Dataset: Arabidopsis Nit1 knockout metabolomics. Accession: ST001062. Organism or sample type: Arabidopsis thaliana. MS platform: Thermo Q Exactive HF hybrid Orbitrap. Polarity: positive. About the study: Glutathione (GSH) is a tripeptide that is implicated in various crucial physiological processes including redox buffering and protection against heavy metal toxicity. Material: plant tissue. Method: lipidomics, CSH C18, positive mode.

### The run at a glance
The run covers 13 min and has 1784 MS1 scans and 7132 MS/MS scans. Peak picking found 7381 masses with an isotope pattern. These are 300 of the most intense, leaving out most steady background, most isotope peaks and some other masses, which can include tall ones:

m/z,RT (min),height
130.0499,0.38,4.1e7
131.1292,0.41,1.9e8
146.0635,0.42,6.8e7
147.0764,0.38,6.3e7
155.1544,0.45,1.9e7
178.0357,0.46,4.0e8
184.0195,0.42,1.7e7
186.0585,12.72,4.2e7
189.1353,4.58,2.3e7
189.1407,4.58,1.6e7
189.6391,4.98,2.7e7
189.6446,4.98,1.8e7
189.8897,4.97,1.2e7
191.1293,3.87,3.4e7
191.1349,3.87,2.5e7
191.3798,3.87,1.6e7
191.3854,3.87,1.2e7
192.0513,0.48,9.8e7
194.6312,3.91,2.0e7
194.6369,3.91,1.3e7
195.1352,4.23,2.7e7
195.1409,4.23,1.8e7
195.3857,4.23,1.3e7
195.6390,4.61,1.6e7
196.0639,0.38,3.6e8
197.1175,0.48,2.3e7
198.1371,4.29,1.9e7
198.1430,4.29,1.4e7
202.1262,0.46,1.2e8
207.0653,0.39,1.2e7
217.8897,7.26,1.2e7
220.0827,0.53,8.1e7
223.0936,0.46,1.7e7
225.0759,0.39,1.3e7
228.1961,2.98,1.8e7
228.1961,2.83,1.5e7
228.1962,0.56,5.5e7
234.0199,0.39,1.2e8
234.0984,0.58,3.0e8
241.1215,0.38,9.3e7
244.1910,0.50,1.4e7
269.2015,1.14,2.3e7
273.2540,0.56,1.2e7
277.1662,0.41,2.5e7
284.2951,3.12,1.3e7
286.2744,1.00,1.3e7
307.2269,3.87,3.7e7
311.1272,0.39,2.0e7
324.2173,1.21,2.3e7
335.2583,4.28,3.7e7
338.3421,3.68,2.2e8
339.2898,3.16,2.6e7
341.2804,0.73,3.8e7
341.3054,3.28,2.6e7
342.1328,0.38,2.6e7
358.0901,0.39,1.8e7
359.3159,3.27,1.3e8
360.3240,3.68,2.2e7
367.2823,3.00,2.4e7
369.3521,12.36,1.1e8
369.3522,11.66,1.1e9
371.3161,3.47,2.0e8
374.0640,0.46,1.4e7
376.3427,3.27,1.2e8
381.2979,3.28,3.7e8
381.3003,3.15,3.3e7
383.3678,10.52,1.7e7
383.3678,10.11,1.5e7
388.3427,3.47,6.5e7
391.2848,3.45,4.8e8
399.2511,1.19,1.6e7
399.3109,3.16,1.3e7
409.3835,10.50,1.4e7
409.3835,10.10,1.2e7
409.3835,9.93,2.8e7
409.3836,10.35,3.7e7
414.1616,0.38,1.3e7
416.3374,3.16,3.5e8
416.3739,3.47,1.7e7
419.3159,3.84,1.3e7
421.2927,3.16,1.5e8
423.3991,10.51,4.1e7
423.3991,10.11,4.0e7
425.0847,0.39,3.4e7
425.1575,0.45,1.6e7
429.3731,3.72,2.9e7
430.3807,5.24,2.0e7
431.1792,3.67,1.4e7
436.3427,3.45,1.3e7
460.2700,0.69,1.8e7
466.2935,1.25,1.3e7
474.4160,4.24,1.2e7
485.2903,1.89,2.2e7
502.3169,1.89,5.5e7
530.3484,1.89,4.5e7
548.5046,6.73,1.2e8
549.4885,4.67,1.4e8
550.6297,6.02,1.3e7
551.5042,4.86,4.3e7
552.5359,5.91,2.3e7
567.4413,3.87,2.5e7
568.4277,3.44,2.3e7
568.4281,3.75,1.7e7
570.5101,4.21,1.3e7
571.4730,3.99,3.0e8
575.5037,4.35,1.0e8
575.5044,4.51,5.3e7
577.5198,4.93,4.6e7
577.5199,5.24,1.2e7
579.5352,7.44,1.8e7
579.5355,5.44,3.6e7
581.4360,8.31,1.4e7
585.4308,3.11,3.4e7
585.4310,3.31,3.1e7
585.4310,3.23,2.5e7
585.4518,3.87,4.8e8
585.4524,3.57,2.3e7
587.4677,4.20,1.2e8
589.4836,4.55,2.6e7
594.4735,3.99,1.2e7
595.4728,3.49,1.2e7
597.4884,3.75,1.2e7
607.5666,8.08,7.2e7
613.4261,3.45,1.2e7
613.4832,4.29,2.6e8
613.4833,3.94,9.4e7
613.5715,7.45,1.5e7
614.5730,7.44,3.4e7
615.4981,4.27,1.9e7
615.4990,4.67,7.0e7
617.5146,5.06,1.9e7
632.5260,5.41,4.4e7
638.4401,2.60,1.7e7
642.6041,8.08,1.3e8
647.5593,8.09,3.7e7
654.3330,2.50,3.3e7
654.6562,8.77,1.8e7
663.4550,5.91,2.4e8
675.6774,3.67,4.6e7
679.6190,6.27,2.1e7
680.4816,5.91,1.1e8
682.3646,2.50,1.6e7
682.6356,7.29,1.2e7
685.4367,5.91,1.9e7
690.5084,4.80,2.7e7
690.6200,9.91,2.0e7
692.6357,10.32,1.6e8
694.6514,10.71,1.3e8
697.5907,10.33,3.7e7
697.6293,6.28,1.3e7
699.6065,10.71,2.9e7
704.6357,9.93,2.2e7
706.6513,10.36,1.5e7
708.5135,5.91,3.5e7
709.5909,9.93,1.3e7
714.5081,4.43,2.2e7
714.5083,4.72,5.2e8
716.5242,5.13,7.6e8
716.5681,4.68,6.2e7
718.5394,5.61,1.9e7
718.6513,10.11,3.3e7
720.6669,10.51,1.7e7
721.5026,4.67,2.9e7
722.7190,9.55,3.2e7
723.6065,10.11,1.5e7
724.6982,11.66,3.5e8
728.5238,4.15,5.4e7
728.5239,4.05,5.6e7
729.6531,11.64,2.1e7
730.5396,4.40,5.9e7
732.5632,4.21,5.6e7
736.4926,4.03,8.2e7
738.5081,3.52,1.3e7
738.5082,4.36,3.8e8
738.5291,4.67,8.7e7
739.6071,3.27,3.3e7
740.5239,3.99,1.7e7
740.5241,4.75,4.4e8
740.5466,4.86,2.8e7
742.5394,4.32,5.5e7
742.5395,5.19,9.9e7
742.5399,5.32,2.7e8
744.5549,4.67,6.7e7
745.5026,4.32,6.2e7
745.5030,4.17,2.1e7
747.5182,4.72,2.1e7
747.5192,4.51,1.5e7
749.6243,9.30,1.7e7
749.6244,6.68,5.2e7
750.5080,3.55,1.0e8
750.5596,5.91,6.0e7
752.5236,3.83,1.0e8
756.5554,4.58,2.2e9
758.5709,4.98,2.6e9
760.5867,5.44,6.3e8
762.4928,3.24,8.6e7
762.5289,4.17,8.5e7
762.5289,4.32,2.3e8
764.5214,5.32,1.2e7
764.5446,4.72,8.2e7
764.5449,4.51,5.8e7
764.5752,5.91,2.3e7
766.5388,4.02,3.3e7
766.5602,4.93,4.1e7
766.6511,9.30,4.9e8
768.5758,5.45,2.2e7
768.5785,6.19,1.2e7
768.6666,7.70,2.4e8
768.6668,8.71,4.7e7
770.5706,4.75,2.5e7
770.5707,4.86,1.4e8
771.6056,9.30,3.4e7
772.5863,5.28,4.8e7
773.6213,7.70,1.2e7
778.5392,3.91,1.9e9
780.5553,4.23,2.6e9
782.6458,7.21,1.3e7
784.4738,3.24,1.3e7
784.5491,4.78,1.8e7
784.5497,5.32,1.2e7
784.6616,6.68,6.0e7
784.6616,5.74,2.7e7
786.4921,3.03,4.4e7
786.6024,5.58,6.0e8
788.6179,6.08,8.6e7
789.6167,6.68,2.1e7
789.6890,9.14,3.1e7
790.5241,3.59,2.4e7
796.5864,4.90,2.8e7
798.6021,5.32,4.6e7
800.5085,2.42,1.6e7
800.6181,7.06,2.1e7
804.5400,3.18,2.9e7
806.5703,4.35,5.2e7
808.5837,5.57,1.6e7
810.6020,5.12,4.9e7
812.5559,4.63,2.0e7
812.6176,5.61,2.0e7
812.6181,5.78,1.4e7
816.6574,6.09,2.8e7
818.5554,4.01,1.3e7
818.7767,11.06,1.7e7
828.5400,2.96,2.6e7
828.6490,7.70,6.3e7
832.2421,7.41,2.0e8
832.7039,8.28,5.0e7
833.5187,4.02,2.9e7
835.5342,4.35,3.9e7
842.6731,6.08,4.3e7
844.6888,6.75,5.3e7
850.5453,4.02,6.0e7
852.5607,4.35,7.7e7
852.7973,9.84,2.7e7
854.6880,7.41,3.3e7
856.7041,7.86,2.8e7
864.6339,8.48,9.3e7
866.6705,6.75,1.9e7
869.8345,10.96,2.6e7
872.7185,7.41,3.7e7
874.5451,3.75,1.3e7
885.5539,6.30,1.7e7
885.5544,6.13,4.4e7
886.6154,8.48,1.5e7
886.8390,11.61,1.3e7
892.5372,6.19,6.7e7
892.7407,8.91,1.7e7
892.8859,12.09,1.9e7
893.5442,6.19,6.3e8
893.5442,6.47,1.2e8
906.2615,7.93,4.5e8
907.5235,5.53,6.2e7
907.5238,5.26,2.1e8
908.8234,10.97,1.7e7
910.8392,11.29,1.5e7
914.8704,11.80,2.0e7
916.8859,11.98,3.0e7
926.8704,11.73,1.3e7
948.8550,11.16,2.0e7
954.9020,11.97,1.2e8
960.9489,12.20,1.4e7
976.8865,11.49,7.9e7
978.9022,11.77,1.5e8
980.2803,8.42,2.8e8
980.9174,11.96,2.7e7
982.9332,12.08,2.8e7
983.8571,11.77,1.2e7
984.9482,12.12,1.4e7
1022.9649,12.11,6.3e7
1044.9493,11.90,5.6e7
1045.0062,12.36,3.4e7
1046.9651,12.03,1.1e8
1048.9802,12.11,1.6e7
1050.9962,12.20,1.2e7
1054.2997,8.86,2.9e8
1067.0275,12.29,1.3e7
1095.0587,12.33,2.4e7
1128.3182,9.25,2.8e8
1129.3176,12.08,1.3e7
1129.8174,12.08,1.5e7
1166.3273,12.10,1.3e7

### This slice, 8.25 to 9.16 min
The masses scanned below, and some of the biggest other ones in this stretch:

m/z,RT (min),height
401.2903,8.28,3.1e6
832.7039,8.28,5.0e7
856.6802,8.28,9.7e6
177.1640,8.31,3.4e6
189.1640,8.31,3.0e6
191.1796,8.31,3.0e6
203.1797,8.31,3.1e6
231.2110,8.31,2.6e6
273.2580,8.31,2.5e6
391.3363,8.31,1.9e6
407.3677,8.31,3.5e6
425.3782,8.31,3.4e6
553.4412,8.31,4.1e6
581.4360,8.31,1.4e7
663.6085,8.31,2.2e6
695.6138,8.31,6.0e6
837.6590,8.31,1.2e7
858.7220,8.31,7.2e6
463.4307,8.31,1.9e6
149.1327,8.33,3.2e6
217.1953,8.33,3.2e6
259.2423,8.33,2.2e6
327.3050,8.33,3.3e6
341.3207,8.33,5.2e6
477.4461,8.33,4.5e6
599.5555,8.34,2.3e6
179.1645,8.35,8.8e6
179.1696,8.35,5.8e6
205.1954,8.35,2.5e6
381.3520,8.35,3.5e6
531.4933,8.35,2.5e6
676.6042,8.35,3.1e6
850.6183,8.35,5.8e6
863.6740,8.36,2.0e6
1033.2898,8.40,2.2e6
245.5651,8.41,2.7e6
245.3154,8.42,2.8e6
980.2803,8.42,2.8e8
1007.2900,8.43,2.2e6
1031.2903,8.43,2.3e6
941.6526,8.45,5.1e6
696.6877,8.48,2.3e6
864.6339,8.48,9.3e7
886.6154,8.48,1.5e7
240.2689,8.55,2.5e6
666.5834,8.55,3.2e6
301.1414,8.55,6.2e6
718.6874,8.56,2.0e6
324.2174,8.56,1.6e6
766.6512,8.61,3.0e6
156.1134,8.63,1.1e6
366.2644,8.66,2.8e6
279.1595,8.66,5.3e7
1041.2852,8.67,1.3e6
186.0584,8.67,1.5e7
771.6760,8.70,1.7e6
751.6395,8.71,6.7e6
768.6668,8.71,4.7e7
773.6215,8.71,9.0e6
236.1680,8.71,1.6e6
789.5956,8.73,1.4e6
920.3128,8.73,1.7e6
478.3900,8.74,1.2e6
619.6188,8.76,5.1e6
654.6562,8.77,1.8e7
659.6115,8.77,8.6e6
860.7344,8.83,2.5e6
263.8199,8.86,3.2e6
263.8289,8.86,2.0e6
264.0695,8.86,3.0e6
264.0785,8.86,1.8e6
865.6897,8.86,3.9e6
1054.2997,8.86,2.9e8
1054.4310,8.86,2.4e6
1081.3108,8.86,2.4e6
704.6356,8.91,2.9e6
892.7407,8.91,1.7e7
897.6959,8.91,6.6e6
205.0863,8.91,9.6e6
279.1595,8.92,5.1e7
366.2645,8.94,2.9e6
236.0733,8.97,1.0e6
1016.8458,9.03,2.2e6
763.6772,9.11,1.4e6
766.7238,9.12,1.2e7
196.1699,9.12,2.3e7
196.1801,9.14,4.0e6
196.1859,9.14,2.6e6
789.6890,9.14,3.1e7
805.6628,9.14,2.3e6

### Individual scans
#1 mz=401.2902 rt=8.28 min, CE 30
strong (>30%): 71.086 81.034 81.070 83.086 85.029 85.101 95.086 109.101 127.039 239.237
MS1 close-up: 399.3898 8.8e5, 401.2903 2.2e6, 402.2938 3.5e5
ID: The ion is C22H41O6+.
Assigned peaks: m/z 71.086 C5H11+; m/z 81.034 C5H5O+; m/z 81.070 C6H9+; m/z 83.086 C6H11+; m/z 85.029 C4H5O2+; m/z 85.101 C6H13+; m/z 95.086 C7H11+; m/z 109.101 C8H13+; m/z 127.039 C6H7O3+; m/z 239.237 C16H31O+

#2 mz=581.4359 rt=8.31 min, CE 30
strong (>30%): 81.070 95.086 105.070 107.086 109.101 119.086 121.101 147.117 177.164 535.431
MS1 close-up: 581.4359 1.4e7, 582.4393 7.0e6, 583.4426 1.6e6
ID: Tentative composition C41H57O2+.
Assigned peaks: m/z 81.070 C6H9+; m/z 95.086 C7H11+; m/z 105.070 C8H9+; m/z 107.086 C8H11+; m/z 109.101 C8H13+; m/z 119.086 C9H11+; m/z 121.101 C9H13+; m/z 147.117 C11H15+; m/z 177.164 C13H21+; m/z 535.431 C40H55+

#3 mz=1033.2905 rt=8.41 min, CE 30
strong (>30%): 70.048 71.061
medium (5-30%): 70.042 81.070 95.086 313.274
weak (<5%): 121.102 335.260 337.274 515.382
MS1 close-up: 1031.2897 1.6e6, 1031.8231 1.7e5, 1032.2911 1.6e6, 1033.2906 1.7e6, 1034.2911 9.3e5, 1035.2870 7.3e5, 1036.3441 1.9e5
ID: Fragments with one fitting formula: 95.086 C7H11+, 81.070 C6H9+, 71.061 C3H7N2+.

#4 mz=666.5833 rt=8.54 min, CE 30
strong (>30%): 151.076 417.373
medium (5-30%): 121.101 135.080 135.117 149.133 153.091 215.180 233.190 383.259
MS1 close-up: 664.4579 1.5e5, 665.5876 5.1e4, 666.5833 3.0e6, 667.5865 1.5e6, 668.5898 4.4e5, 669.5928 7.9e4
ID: Likely formula C44H72O3 ([M+NH4]+, ion C44H76NO3+).
Assigned peaks: m/z 121.101 C9H13+; m/z 135.080 C9H11O+; m/z 135.117 C10H15+; m/z 149.133 C11H17+; m/z 151.076 C9H11O2+; m/z 153.091 C9H13O2+; m/z 215.180 C16H23+; m/z 233.190 C16H25O+; m/z 383.259 C25H35O3+; m/z 417.373 C28H49O2+
Ranked candidates for C44H72O3 [M+NH4]+: CCC=CCC=CCC=CCCCCCC(=O)Oc1cc2c(c(C)c1C)OC(C)(CCCC(C)CCCC(C)CCCC(C)C)CC2 (in silico) 17%; something else 83%

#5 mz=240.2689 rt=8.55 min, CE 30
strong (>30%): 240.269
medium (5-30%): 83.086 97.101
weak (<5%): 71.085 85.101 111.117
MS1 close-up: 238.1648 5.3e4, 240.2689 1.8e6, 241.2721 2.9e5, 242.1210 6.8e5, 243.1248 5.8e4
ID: The ion is C16H34N+.
Assigned peaks: m/z 71.085 C5H11+; m/z 83.086 C6H11+; m/z 85.101 C6H13+; m/z 97.101 C7H13+; m/z 111.117 C8H15+; m/z 240.269 precursor

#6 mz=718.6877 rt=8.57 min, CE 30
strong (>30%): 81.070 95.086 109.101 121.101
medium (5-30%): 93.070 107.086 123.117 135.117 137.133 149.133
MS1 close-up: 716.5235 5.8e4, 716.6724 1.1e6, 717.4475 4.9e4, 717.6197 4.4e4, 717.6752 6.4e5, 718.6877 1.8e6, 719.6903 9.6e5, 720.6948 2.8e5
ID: Level 4: C50H84O | [M+NH4]+.
Assigned peaks: m/z 81.070 C6H9+; m/z 93.070 C7H9+; m/z 95.086 C7H11+; m/z 107.086 C8H11+; m/z 109.101 C8H13+; m/z 121.101 C9H13+; m/z 123.117 C9H15+; m/z 135.117 C10H15+; m/z 137.133 C10H17+; m/z 149.133 C11H17+

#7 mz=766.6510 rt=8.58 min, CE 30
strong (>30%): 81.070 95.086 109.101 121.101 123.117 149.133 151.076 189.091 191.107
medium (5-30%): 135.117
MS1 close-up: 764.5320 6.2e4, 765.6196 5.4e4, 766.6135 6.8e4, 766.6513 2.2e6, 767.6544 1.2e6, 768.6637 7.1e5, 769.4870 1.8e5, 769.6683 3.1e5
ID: Tentatively Plastoquinone, CC(C)=CCCC(C)=CCCC(C)=CCCC(C)=CCCC(C)=CCCC(C)=CCCC(C)=CCCC(C)=CCCC(C)=CCC1=CC(=O)C(C)=C(C)C1=O (C53H80O2, [M+NH4]+).
Assigned peaks: m/z 81.070 C6H9+; m/z 95.086 C7H11+; m/z 109.101 C8H13+; m/z 121.101 C9H13+; m/z 123.117 C9H15+; m/z 135.117 C10H15+; m/z 149.133 C11H17+; m/z 151.076 C9H11O2+; m/z 189.091 C12H13O2+; m/z 191.107 C12H15O2+
Ranked candidates for C53H80O2 [M+NH4]+: Plastoquinone, CC(C)=CCCC(C)=CCCC(C)=CCCC(C)=CCCC(C)=CCCC(C)=CCCC(C)=CCCC(C)=CCCC(C)=CCC1=CC(=O)C(C)=C(C)C1=O 67%; something else 33%

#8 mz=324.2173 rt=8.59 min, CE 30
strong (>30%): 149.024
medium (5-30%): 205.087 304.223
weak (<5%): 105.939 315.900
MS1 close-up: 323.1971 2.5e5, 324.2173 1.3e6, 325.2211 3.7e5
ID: Likely formula C18H26O4 ([M+NH4]+, ion C18H30NO4+).
Assigned peaks: m/z 149.024 C8H5O3+
Ranked candidates for C18H26O4 [M+NH4]+: 1-O-butyl 2-O-hexyl benzene-1,2-dicarboxylate, CCCCCCOC(=O)c1ccccc1C(=O)OCCCC 13%; something else 87%

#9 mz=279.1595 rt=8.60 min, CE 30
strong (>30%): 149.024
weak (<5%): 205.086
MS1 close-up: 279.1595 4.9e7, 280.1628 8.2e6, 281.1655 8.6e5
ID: Tentatively Dibutyl phthalate, CCCCOC(=O)c1ccccc1C(=O)OCCCC or a related isomer (C16H22O4, [M+H]+).
Assigned peaks: m/z 149.024 C8H5O3+
Ranked candidates for C16H22O4 [M+H]+: Dibutyl phthalate, CCCCOC(=O)c1ccccc1C(=O)OCCCC 47%; Diisobutyl phthalate, CC(C)COC(=O)c1ccccc1C(=O)OCC(C)C 6%; Octyl hydrogen phthalate, CCCCCCCCOC(=O)c1ccccc1C(=O)O 5%; something else 42%

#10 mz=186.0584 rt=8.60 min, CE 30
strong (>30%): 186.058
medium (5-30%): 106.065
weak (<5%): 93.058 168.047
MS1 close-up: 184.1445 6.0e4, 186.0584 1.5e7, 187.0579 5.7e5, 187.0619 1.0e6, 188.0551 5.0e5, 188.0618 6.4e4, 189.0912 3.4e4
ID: Tentative composition C8H12NO2S+. This spectrum alone may not be enough to confirm it.
Assigned peaks: m/z 93.058 C6H7N+•; m/z 106.065 C7H8N+; m/z 168.047 C8H10NOS+; m/z 186.058 precursor

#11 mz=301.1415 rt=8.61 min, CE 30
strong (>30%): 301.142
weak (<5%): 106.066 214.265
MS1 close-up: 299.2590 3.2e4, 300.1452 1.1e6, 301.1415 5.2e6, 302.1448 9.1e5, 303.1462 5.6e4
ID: Tentative composition C16H22NaO4+. A better scan would help confirm this.

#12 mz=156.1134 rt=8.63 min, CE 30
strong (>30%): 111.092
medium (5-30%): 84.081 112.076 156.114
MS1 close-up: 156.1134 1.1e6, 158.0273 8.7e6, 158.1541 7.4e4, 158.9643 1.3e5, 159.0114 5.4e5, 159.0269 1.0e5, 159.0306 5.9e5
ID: Likely formula C7H13N3O ([M+H]+, ion C7H14N3O+).
Assigned peaks: m/z 84.081 C5H10N+; m/z 111.092 C6H11N2+; m/z 112.076 C6H10NO+; m/z 156.114 precursor

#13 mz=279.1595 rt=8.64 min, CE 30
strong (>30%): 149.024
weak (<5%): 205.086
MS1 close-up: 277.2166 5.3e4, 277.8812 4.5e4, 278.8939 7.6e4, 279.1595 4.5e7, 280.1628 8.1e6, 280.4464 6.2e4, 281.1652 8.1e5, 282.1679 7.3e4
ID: Tentatively Dibutyl phthalate, CCCCOC(=O)c1ccccc1C(=O)OCCCC or a related isomer (C16H22O4, [M+H]+). Likely class: Benzene and substituted derivatives.
Assigned peaks: m/z 149.024 C8H5O3+
Ranked candidates for C16H22O4 [M+H]+: Dibutyl phthalate, CCCCOC(=O)c1ccccc1C(=O)OCCCC 48%; Diisobutyl phthalate, CC(C)COC(=O)c1ccccc1C(=O)OCC(C)C 7%; Octyl hydrogen phthalate, CCCCCCCCOC(=O)c1ccccc1C(=O)O 5%; something else 40%

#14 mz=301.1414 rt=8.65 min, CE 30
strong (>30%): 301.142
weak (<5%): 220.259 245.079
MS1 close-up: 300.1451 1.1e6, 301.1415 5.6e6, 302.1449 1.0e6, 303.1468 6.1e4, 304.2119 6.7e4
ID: Tentative composition C16H22NaO4+. A better scan would help confirm this.

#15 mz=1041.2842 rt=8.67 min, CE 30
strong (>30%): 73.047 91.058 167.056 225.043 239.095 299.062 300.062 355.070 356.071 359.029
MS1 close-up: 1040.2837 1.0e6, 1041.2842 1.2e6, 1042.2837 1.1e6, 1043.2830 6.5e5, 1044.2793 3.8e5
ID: Reads as siloxane background ion.

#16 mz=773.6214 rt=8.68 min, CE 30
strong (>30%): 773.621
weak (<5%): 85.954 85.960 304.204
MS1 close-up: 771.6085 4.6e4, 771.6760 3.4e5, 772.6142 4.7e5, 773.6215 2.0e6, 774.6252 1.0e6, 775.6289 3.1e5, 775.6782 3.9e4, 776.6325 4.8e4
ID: Tentative composition C53H82NaO2+. Another ion of the same compound would help confirm this.

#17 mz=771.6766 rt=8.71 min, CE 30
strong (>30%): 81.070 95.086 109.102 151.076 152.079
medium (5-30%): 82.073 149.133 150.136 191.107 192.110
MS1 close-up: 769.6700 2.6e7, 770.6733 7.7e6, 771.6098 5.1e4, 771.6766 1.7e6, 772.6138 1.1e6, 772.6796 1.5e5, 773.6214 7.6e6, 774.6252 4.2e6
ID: Fragments with one fitting formula: 151.076 C9H11O2+, 149.133 C11H17+, 109.102 C8H13+, 95.086 C7H11+, 81.070 C6H9+.

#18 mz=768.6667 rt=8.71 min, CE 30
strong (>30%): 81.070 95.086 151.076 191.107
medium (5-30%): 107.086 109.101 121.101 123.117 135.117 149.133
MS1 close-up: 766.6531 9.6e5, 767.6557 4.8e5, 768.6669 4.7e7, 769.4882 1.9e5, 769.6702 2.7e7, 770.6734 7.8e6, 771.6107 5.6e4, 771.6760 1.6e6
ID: Elutes with scan 16, and the two masses fit one molecule, C53H82O2, as [M+Na]+ there and [M+NH4]+ here. The ion is then C53H86NO2+.
Assigned peaks: m/z 81.070 C6H9+; m/z 95.086 C7H11+; m/z 107.086 C8H11+; m/z 109.101 C8H13+; m/z 121.101 C9H13+; m/z 123.117 C9H15+; m/z 135.117 C10H15+; m/z 149.133 C11H17+; m/z 151.076 C9H11O2+; m/z 191.107 C12H15O2+
Ranked candidates for C53H82O2 [M+NH4]+: plastochromanol 8, CC(C)=CCCC(C)=CCCC(C)=CCCC(C)=CCCC(C)=CCCC(C)=CCCC(C)=CCCC(C)=CCCC1(C)CCc2cc(O)c(C)c(C)c2O1 25%; plastoquinol-9, CC(C)=CCCC(C)=CCCC(C)=CCCC(C)=CCCC(C)=CCCC(C)=CCCC(C)=CCCC(C)=CCCC(C)=CCc1cc(O)c(C)c(C)c1O 22%; something else 53%

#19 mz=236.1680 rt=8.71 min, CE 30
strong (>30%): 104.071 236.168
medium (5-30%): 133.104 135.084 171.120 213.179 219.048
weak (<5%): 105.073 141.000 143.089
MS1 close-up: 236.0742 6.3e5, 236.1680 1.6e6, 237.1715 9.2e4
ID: Formula candidates: C11H26NO2S+, score 0.45. Fragments with one fitting formula: 104.071 C4H10NO2+.

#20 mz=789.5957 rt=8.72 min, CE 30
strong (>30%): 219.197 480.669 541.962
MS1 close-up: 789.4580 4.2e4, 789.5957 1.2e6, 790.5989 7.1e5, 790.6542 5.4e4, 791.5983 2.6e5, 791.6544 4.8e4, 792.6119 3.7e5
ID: Appears at about the same time as scan 18, and together they fit one molecule, C53H82O2, as [M+NH4]+ there and [M+K]+ here. The ion is then C53H82KO2+.

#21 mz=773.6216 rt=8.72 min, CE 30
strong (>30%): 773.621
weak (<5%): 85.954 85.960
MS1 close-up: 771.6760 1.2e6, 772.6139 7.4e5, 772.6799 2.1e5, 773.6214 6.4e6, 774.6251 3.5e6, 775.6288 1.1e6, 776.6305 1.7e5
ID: Appears at about the same time as scan 18, and the two masses fit one molecule, C53H82O2, as [M+NH4]+ there and [M+Na]+ here. The ion is then C53H82NaO2+.

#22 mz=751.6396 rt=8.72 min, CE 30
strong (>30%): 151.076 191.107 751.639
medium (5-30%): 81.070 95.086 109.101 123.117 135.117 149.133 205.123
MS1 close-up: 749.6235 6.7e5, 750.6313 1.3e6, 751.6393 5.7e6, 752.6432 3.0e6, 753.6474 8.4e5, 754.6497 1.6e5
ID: Elutes with scan 18, and the two masses fit one molecule, C53H82O2, as [M+NH4]+ there and [M+H]+ here. That would make the ion C53H83O2+.
Assigned peaks: m/z 81.070 C6H9+; m/z 95.086 C7H11+; m/z 109.101 C8H13+; m/z 123.117 C9H15+; m/z 135.117 C10H15+; m/z 149.133 C11H17+; m/z 151.076 C9H11O2+; m/z 191.107 C12H15O2+; m/z 205.123 C13H17O2+; m/z 751.639 precursor
Ranked candidates for C53H82O2 [M+H]+: plastochromanol 8, CC(C)=CCCC(C)=CCCC(C)=CCCC(C)=CCCC(C)=CCCC(C)=CCCC(C)=CCCC(C)=CCCC1(C)CCc2cc(O)c(C)c(C)c2O1 8%; plastoquinol-9, CC(C)=CCCC(C)=CCCC(C)=CCCC(C)=CCCC(C)=CCCC(C)=CCCC(C)=CCCC(C)=CCCC(C)=CCc1cc(O)c(C)c(C)c1O 8%; something else 84%

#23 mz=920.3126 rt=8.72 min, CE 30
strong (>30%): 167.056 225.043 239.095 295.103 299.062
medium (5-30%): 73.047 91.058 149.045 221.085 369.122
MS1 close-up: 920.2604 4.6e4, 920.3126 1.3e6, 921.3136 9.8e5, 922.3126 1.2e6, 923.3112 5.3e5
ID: Reads as siloxane background ion.

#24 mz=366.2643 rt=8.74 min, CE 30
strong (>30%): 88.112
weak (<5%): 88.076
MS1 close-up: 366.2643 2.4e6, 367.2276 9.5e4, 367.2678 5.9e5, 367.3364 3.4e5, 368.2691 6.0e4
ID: Tentative composition C21H36NO4+.
Assigned peaks: m/z 88.112 C5H14N+

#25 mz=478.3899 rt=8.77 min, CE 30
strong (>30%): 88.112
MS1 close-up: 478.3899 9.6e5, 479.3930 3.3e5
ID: Tentative composition C29H52NO4+.
Assigned peaks: m/z 88.112 C5H14N+

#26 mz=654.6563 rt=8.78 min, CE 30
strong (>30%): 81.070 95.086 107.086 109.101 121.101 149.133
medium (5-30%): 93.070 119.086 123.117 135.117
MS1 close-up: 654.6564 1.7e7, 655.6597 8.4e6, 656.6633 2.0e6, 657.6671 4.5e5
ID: Tentative composition C45H84NO+.
Assigned peaks: m/z 81.070 C6H9+; m/z 93.070 C7H9+; m/z 95.086 C7H11+; m/z 107.086 C8H11+; m/z 109.101 C8H13+; m/z 119.086 C9H11+; m/z 121.101 C9H13+; m/z 123.117 C9H15+; m/z 135.117 C10H15+; m/z 149.133 C11H17+
Ranked candidates for C45H80O [M+NH4]+: CC(=CCO)CCC=C(C)CCC=C(C)CCC=C(C)CCC=C(C)CCC=C(C)CCCC(C)CCCC(C)CCCC(C)C 14%; CCCCCCCCC=CCCCCCCCCCC(C)CCCC(C)C1CCC2C3CC=C4CC(O)CCC4(C)C3CCC12C 12%; something else 74%

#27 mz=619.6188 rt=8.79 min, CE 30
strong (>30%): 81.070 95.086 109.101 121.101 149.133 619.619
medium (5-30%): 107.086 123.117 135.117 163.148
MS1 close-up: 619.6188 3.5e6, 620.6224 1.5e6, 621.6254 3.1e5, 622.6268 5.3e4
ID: Comes out with scan 26, and together they fit one molecule, C45H80O, as [M+NH4]+ there and [M+H-H2O]+ here. Going by this scan only: Formula candidates: C45H79+, score 0.72. Top candidate: [M+H]+ of C45H78. Assuming C45H79+: fragments: 163.148 C12H19+, 149.133 C11H17+, 135.117 C10H15+, 123.117 C9H15+, 121.101 C9H13+, 109.101 C8H13+, 107.086 C8H11+, 95.086 C7H11+, 81.070 C6H9+.

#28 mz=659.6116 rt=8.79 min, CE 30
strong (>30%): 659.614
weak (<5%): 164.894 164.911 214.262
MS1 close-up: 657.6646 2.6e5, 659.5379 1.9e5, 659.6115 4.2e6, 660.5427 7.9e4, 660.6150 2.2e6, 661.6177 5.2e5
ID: Elutes with scan 26, and the two masses fit one molecule, C45H80O, as [M+NH4]+ there and [M+Na]+ here. That would make the ion C45H80NaO+.

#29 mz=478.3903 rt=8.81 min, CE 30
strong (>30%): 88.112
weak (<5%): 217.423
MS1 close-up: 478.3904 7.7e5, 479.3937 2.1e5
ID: Tentative composition C29H52NO4+.
Assigned peaks: m/z 88.112 C5H14N+

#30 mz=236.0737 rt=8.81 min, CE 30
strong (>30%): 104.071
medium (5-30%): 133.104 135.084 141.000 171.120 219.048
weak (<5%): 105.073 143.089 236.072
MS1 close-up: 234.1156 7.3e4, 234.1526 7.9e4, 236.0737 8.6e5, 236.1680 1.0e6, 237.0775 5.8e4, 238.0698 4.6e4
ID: Tentative composition C12H14NO2S+. Another ion of the same compound would help confirm this. The spectrum may be mixed.
Assigned peaks: m/z 141.000 C6H5O2S+; m/z 219.048 C12H11O2S+; m/z 236.072 precursor

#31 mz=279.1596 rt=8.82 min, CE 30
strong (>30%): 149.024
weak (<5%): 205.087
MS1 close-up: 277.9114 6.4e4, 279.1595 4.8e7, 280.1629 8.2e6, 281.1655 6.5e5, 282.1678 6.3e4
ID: Tentatively Dibutyl phthalate, CCCCOC(=O)c1ccccc1C(=O)OCCCC or a related isomer (C16H22O4, [M+H]+). Likely class: Benzene and substituted derivatives.
Assigned peaks: m/z 149.024 C8H5O3+
Ranked candidates for C16H22O4 [M+H]+: Dibutyl phthalate, CCCCOC(=O)c1ccccc1C(=O)OCCCC 48%; Diisobutyl phthalate, CC(C)COC(=O)c1ccccc1C(=O)OCC(C)C 7%; Octyl hydrogen phthalate, CCCCCCCCOC(=O)c1ccccc1C(=O)O 6%; something else 39%

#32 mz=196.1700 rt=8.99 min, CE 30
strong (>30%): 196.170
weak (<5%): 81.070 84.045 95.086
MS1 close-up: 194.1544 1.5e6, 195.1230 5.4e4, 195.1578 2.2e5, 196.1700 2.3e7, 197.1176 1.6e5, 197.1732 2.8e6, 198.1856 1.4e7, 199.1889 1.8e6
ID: The ion is C12H22NO+.
Assigned peaks: m/z 81.070 C6H9+; m/z 84.045 C4H6NO+; m/z 95.086 C7H11+; m/z 196.170 precursor

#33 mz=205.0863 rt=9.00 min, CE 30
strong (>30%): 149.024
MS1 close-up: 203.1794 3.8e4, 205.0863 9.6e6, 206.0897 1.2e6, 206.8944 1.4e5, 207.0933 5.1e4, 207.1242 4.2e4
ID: The ion is C12H13O3+. Possibly formed in the source.
Assigned peaks: m/z 149.024 C8H5O3+

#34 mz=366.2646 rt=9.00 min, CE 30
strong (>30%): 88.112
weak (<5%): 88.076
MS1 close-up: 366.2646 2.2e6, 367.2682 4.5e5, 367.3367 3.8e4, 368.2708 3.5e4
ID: Tentative composition C21H36NO4+.
Assigned peaks: m/z 88.112 C5H14N+

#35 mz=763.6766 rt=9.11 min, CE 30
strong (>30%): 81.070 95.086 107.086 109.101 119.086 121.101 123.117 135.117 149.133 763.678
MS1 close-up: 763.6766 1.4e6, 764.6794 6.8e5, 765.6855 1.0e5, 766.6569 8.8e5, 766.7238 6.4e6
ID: Fragments with one fitting formula: 149.133 C11H17+, 135.117 C10H15+, 123.117 C9H15+, 121.101 C9H13+, 119.086 C9H11+, 109.101 C8H13+, 107.086 C8H11+, 95.086 C7H11+, 81.070 C6H9+.

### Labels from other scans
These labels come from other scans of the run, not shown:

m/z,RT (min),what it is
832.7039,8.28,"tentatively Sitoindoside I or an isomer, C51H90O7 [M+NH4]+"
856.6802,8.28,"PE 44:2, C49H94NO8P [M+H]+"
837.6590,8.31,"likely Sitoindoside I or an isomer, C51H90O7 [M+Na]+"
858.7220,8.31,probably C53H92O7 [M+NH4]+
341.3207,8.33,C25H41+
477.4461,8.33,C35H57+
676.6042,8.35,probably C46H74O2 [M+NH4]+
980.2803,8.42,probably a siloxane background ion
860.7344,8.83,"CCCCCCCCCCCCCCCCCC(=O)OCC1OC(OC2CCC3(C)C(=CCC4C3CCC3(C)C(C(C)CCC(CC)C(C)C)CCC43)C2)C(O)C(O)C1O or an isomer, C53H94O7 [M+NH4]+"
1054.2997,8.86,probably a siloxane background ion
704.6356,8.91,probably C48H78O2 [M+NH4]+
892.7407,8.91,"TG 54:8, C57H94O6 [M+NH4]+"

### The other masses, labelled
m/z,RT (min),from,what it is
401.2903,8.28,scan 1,C22H41O6+
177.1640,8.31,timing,probably an in-source fragment of the molecule that gives 581.4360 (tentatively C41H57O2+)
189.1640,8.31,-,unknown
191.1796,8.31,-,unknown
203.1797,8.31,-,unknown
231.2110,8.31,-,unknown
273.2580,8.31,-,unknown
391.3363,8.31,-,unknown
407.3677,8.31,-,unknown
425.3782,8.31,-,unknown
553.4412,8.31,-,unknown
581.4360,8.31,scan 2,tentatively C41H57O2+
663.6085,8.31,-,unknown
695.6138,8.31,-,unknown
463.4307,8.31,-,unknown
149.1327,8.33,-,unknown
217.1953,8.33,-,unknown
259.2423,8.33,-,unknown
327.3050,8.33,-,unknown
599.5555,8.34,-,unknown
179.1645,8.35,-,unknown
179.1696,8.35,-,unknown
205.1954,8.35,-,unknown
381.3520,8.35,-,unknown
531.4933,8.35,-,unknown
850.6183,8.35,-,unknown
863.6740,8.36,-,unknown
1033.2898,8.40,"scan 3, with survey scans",probably an isotope peak of 1031.2903
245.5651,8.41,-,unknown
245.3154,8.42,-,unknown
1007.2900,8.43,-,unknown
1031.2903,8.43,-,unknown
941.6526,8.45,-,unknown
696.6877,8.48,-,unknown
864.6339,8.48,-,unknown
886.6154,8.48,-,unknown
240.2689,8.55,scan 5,C16H34N+
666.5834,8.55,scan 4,probably C44H72O3 [M+NH4]+
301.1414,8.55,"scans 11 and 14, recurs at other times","tentatively C16H22NaO4+ (perhaps background, or a peak's tail)"
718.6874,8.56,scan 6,probably C50H84O [M+NH4]+
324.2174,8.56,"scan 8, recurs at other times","probably C18H26O4 [M+NH4]+ (perhaps background, or a peak's tail)"
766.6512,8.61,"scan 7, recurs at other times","tentatively Plastoquinone, C53H80O2 [M+NH4]+ (perhaps background, or a peak's tail)"
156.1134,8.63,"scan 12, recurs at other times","probably C7H13N3O [M+H]+ (perhaps background, or a peak's tail)"
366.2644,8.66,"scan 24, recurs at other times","tentatively C21H36NO4+ (perhaps background, or a peak's tail)"
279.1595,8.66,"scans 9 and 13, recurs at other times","tentatively Dibutyl phthalate or an isomer, C16H22O4 [M+H]+, usually a lab contaminant (perhaps background, or a peak's tail)"
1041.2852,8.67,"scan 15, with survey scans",probably an isotope peak of 1040.2848
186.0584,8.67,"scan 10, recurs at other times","tentatively C8H12NO2S+ (perhaps background, or a peak's tail)"
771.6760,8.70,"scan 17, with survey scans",probably an isotope peak of 768.6668
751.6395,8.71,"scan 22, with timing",probably [M+H]+ of the molecule that gives 768.6668 (C53H82O2)
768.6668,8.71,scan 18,probably C53H82O2 [M+NH4]+
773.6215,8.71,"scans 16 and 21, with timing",probably [M+Na]+ of the molecule that gives 768.6668 (C53H82O2)
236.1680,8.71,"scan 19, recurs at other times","unknown (perhaps background, or a peak's tail)"
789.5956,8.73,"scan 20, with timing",probably [M+K]+ of the molecule that gives 768.6668 (C53H82O2)
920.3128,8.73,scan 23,probably a siloxane background ion
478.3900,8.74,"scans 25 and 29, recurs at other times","tentatively C29H52NO4+ (perhaps background, or a peak's tail)"
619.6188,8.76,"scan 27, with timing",probably [M+H-H2O]+ of the molecule that gives 654.6562 (tentatively C45H80O)
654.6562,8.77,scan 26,"tentatively C45H84NO+, which with 659.6115 and 619.6188 fits [M+NH4]+ of C45H80O"
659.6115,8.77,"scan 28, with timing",probably [M+Na]+ of the molecule that gives 654.6562 (tentatively C45H80O)
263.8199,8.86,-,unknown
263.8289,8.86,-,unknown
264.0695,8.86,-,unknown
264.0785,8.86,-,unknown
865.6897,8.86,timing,probably [M+Na]+ of the molecule that gives 860.7344 (C53H94O7)
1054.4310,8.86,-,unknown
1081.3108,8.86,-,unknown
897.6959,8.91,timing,probably [M+Na]+ of the molecule that gives 892.7407 (TG 54:8)
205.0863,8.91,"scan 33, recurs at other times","C12H13O3+ (perhaps background, or a peak's tail)"
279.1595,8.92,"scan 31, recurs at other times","tentatively Dibutyl phthalate or an isomer, C16H22O4 [M+H]+, usually a lab contaminant (perhaps background, or a peak's tail)"
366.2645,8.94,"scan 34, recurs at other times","tentatively C21H36NO4+ (perhaps background, or a peak's tail)"
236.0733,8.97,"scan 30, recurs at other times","tentatively C12H14NO2S+ (the spectrum may be mixed) (perhaps background, or a peak's tail)"
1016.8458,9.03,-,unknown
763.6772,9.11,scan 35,unknown
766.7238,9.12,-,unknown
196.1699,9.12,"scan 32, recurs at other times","C12H22NO+ (perhaps background, or a peak's tail)"
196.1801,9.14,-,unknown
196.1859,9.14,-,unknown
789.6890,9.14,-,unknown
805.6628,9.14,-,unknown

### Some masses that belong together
- At 8.71 min, 4 masses probably come from one molecule, C53H82O2: 768.6668 [M+NH4]+, 751.6395 [M+H]+, 773.6215 [M+Na]+ and 789.5956 [M+K]+.
- At 8.77 min, 3 masses probably come from one molecule, C45H80O: 654.6562 [M+NH4]+, 659.6115 [M+Na]+ and 619.6188 [M+H-H2O]+.
- At 8.83 min, 2 masses probably come from one molecule, CCCCCCCCCCCCCCCCCC(=O)OCC1OC(OC2CCC3(C)C(=CCC4C3CCC3(C)C(C(C)CCC(CC)C(C)C)CCC43)C2)C(O)C(O)C1O or an isomer (C53H94O7): 860.7344 [M+NH4]+ and 865.6897 [M+Na]+.
- At 8.91 min, 2 masses probably come from one molecule, TG 54:8 (C57H94O6): 892.7407 [M+NH4]+ and 897.6959 [M+Na]+.